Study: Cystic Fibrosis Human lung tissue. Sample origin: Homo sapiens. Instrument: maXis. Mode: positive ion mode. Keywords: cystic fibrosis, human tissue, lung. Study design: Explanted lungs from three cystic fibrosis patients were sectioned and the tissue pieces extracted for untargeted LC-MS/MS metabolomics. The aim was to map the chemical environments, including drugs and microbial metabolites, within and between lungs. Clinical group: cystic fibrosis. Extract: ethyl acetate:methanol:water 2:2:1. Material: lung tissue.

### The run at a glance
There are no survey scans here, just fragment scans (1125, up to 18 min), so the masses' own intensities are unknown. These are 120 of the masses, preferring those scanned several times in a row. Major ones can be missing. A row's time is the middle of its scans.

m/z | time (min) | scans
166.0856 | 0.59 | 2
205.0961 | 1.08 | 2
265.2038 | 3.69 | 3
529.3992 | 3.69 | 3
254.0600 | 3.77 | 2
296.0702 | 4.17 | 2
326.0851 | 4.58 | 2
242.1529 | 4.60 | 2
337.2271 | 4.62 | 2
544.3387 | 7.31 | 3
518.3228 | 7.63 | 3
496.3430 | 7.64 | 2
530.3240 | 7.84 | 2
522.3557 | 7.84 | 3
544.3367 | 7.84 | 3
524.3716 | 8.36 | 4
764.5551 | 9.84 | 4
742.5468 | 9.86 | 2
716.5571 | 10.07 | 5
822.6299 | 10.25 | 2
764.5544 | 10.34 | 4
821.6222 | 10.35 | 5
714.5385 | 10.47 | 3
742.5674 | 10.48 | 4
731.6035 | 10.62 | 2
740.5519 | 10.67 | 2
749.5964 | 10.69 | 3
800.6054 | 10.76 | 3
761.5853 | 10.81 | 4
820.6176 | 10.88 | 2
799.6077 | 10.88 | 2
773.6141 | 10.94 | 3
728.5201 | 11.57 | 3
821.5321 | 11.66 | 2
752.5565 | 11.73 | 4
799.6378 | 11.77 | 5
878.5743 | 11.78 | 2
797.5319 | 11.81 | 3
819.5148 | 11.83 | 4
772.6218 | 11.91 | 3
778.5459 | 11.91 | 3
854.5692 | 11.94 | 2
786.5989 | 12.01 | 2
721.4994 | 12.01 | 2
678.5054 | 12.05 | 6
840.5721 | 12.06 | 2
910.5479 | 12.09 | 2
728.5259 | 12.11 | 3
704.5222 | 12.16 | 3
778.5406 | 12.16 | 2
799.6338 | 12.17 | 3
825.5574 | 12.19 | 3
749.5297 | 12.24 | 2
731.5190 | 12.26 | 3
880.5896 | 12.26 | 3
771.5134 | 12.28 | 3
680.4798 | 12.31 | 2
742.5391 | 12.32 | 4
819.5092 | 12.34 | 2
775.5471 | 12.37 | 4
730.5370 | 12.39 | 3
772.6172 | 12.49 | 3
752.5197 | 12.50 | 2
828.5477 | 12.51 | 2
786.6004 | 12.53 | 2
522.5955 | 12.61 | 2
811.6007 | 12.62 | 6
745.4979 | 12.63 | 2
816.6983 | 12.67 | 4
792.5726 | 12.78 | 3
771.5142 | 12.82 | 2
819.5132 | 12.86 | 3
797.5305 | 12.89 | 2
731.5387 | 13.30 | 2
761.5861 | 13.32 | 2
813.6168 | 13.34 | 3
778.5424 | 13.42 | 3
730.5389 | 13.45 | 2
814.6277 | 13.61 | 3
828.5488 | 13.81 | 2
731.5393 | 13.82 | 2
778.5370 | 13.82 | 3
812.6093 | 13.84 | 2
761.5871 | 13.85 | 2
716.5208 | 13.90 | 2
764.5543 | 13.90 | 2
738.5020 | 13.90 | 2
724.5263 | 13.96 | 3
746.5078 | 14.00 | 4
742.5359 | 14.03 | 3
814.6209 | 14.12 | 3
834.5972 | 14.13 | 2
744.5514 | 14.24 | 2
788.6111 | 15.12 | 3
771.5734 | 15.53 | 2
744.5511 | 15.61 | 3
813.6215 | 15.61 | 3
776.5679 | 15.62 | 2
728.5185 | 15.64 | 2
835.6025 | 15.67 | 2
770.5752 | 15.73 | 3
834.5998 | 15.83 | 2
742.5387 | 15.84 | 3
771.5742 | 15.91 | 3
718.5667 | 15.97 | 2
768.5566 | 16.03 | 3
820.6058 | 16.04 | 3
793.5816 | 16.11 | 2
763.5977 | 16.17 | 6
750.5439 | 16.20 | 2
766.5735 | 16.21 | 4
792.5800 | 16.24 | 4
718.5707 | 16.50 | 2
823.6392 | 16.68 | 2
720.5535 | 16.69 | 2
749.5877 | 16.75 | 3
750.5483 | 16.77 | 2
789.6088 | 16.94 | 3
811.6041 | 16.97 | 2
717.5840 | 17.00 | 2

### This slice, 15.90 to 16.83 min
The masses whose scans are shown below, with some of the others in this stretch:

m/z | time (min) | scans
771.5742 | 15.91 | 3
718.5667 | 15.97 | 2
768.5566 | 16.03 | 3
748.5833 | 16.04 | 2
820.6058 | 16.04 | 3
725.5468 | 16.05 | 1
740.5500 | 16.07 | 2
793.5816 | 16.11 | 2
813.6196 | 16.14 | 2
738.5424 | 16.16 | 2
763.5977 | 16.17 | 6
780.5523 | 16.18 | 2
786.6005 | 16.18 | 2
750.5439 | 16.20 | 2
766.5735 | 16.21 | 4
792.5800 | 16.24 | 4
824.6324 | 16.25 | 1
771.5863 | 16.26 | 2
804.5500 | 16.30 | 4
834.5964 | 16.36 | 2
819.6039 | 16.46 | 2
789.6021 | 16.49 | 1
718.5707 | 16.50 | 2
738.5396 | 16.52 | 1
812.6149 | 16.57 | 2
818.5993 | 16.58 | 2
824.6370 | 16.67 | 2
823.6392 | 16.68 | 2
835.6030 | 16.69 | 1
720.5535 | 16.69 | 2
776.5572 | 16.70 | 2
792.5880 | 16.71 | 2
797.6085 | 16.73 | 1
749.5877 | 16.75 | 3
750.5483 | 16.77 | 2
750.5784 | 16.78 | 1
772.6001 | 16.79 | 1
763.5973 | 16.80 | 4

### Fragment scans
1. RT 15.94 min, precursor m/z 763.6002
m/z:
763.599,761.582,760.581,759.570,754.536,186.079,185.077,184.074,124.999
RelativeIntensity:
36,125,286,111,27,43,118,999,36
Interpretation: Likely the lipid PC 34:0 (C42H84NO8P, [M+H]+). The selected precursor is its M+1 isotope peak. (p = 0.74)

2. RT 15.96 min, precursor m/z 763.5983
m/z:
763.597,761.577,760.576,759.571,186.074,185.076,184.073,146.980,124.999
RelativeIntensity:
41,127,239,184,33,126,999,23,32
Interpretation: Tentatively the lipid PC 34:0 (C42H84NO8P, [M+H]+). The selected precursor is its M+1 isotope peak. (p = 0.67)

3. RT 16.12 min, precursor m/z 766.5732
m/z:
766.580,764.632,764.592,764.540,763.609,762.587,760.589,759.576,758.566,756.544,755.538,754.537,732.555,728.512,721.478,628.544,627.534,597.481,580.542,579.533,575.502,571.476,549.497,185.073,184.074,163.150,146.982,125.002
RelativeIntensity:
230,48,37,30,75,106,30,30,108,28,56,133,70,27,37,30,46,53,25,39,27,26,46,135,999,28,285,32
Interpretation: Composition C44H81NO7P+; not identified further. A better scan would help confirm this. (p = 0.98).
Peak formulas, by exact mass: 549.497 = C32H70O4P+; 597.481 = C32H70O7P+; 627.534 = C41H71O4+; 766.580 = precursor

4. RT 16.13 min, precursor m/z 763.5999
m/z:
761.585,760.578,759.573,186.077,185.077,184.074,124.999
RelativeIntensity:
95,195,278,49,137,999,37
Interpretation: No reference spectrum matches. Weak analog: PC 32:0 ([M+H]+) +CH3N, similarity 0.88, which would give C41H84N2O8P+. No confident formula.

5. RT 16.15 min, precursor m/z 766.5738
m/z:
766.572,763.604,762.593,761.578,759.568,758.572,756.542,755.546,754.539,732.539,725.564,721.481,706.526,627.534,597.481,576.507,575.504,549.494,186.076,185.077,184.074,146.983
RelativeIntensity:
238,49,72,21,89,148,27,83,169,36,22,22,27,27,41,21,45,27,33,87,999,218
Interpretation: Composition C44H81NO7P+; not identified further. A better scan would help confirm this. (p = 0.98).
Peak formulas, by exact mass: 575.504 = C37H67O4+; 597.481 = C32H70O7P+; 766.572 = precursor

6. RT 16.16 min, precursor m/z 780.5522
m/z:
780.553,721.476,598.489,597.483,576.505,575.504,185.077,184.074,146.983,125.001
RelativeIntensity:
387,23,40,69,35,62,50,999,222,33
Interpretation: Best ion formula, uncertain: C42H80NNaO8P+. (p = 0.62)

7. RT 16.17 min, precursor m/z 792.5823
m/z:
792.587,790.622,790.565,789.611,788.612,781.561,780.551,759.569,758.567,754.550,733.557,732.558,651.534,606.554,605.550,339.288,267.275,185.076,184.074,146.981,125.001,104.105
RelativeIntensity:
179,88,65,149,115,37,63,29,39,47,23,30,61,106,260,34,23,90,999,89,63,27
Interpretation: Likely formula C42H82NO10P ([M+H]+, ion C42H83NO10P+). (p = 0.78).
Peak formulas, by exact mass: 605.550 = C39H73O4+; 651.534 = C36H76O7P+

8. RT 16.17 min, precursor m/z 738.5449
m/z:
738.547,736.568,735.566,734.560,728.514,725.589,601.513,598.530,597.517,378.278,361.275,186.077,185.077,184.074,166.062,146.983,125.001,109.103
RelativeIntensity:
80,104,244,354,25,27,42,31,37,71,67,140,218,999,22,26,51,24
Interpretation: Best ion formula, uncertain: C42H77NO7P+.

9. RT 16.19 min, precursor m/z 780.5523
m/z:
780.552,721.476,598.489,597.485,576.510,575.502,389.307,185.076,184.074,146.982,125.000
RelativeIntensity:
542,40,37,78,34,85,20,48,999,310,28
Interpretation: Best ion formula, uncertain: C42H80NNaO8P+. (p = 0.62).
Peak formulas, by exact mass: 721.476 = C39H71NaO8P+; 780.552 = precursor

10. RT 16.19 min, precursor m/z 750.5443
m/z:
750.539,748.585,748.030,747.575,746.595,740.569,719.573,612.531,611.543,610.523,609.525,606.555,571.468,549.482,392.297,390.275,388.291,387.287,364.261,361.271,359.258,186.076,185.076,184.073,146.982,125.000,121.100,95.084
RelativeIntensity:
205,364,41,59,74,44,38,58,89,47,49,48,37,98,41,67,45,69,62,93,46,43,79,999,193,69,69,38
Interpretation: [M+H]+ of C40H80NO7PS; a weak lead is palmitoyl monothiophosphatidylcholine, CCCCCCCCCCCCCCCC(=O)OCC(COP(=O)([O-])OCC[N+](C)(C)C)SC(=O)CCCCCCCCCCCCCCC or something close to it. (p = 0.59).
Peak formulas, by exact mass: 121.100 = C9H13+; 359.258 = C23H35O3+; 388.291 = C21H42NO3S+; 390.275 = C20H41NO4P+; 606.555 = C35H77NO4P+; 609.525 = C38H73O3S+; 610.523 = C37H72NO3S+; 611.543 = C38H75O3S+; 750.539 = precursor
Ranked candidates for C40H80NO7PS [M+H]+: palmitoyl monothiophosphatidylcholine, CCCCCCCCCCCCCCCC(=O)OCC(COP(=O)([O-])OCC[N+](C)(C)C)SC(=O)CCCCCCCCCCCCCCC (0.11); none of these (0.89)

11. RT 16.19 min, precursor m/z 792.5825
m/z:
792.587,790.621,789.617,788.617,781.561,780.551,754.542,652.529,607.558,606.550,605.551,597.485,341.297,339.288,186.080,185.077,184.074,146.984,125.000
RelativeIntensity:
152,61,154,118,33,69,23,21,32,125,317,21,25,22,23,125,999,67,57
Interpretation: Likely formula C42H82NO10P ([M+H]+, ion C42H83NO10P+). (p = 0.79).
Peak formulas, by exact mass: 605.551 = C39H73O4+

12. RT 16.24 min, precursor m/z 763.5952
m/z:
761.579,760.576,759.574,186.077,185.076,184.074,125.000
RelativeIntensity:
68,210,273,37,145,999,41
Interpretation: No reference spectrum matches. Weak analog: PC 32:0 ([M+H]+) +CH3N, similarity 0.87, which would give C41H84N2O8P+. No confident formula.

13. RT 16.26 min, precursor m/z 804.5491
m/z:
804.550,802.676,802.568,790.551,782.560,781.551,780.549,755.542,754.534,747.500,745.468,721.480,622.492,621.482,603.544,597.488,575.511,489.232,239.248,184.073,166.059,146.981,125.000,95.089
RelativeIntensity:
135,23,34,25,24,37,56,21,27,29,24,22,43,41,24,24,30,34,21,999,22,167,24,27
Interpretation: Likely the lipid PC 38:7 (C46H78NO8P, [M+H]+). (p = 0.90).
Peak formulas, by exact mass: 622.492 = C37H69NO4P+; 804.550 = precursor

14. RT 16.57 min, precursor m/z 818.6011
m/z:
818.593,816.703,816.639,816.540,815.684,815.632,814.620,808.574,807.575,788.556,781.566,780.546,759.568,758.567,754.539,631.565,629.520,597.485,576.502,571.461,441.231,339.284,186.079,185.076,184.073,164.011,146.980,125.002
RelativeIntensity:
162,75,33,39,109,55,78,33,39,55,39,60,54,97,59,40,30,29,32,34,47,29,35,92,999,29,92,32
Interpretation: Likely formula C48H84NO7P ([M+H]+, ion C48H85NO7P+). (p = 0.78).
Peak formulas, by exact mass: 759.568 = C46H80O6P+; 788.556 = C46H79NO7P+

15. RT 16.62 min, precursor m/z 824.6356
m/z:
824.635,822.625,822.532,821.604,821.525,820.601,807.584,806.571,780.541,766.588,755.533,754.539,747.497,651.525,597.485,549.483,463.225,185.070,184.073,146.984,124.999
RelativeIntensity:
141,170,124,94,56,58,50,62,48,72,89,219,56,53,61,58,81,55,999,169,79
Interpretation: Tentatively the lipid SM 42:5;O3 (C47H87N2O7P, [M+H]+). The selected precursor is its M+1 isotope peak. (p = 0.63)

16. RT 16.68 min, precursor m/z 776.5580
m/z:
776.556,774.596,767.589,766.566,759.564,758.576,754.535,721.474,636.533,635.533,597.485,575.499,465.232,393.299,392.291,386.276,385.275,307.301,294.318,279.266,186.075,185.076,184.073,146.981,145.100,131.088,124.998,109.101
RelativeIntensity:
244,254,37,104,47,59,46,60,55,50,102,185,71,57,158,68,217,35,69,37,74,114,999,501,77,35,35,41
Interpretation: Composition C45H79NO7P+; not identified further. (p = 0.94).
Peak formulas, by exact mass: 109.101 = C8H13+; 145.100 = C11H13+; 294.318 = C20H40N+; 392.291 = C20H43NO4P+; 393.299 = C24H41O4+; 776.556 = precursor

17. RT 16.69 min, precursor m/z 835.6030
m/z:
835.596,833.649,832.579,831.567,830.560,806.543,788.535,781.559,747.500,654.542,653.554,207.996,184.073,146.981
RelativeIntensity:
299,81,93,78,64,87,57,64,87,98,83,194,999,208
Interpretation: Tentatively the lipid PC 40:6 (C48H84NO8P, [M+H]+). The selected precursor is its M+1 isotope peak. (p = 0.62)

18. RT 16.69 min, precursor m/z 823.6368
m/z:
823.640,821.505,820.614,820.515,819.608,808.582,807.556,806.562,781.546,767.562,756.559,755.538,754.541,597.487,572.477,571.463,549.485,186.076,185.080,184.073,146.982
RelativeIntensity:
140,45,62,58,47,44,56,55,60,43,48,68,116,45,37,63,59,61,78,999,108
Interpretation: Tentatively the lipid SM 42:5;O3 (C47H87N2O7P, [M+H]+). A better scan would help confirm this. (p = 0.67)

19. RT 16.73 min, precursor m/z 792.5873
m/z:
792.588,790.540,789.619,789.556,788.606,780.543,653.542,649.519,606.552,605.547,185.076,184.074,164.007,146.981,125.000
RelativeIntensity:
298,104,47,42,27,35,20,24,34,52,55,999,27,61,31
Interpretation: Likely the lipid PC O-38:6 (C46H82NO7P, [M+H]+). (p = 0.83)

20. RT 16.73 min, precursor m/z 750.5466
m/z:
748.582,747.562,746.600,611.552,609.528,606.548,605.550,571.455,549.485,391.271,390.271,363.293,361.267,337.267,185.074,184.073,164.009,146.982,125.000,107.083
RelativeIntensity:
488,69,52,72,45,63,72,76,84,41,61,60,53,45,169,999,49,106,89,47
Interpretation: [M+H]+ of C40H80NO7PS; a weak lead is palmitoyl monothiophosphatidylcholine, CCCCCCCCCCCCCCCC(=O)OCC(COP(=O)([O-])OCC[N+](C)(C)C)SC(=O)CCCCCCCCCCCCCCC or something close to it. (p = 0.60).
Peak formulas, by exact mass: 164.009 = C4H7NO4P+; 363.293 = C20H43O3S+; 606.548 = C38H72NO4+; 609.528 = C38H73O3S+; 611.552 = C38H76O3P+
Ranked candidates for C40H80NO7PS [M+H]+: palmitoyl monothiophosphatidylcholine, CCCCCCCCCCCCCCCC(=O)OCC(COP(=O)([O-])OCC[N+](C)(C)C)SC(=O)CCCCCCCCCCCCCCC (0.12); none of these (0.88)

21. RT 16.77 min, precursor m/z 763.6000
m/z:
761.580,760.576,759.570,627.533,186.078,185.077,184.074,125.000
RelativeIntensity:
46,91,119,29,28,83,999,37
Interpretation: Best ion formula, uncertain: C41H84N2O8P+. This ion alone may not settle the call. (p = 0.51)

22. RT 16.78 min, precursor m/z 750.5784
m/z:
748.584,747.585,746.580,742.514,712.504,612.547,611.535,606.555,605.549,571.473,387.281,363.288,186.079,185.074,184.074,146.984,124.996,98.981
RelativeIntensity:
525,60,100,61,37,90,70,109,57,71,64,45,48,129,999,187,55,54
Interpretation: Likely the lipid PC O-36:4 (C44H82NO7P, [M+H-H2O]+). (p = 0.74).
Peak formulas, by exact mass: 363.288 = C23H39O3+; 612.547 = C37H75NO3P+

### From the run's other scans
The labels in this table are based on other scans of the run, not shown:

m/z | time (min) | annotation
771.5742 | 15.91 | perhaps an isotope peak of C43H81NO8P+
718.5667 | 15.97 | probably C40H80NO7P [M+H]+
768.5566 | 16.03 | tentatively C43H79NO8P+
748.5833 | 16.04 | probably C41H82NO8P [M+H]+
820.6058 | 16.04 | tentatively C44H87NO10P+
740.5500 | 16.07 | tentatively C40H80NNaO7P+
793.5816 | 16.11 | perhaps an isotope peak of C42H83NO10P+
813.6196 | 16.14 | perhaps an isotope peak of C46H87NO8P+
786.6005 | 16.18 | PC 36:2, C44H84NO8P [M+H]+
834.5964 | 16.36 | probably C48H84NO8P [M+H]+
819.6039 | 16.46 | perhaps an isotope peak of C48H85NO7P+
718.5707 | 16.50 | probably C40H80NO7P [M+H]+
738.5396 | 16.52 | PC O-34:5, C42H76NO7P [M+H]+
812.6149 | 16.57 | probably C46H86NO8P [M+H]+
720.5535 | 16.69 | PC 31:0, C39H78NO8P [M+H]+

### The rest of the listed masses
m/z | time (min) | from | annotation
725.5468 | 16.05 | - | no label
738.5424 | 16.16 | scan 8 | tentatively C42H77NO7P+
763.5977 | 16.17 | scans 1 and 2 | perhaps an isotope peak of C42H85NO8P+
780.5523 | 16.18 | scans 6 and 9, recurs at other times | tentatively C42H80NNaO8P+ (perhaps background, or a peak's tail)
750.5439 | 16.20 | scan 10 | tentatively palmitoyl monothiophosphatidylcholine or an isomer, C40H80NO7PS [M+H]+
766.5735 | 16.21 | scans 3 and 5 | probably C44H81NO7P+
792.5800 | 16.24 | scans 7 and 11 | probably C42H82NO10P [M+H]+
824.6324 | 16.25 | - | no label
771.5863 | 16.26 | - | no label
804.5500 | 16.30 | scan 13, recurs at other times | likely PC 38:7, C46H78NO8P [M+H]+ (perhaps background, or a peak's tail)
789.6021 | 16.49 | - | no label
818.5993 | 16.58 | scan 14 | probably C48H84NO7P [M+H]+
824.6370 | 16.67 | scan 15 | perhaps an isotope peak of C47H88N2O7P+
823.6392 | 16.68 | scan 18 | tentatively SM 42:5;O3, C47H87N2O7P [M+H]+
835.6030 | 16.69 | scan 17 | perhaps an isotope peak of C48H85NO8P+
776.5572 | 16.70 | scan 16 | C45H79NO7P+
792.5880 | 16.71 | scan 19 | likely PC O-38:6, C46H82NO7P [M+H]+
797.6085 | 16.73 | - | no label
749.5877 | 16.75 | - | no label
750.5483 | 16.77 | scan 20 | tentatively palmitoyl monothiophosphatidylcholine or an isomer, C40H80NO7PS [M+H]+
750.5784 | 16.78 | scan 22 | likely PC O-36:4, C44H82NO7P [M+H-H2O]+
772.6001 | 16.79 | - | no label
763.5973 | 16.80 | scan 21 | tentatively C41H84N2O8P+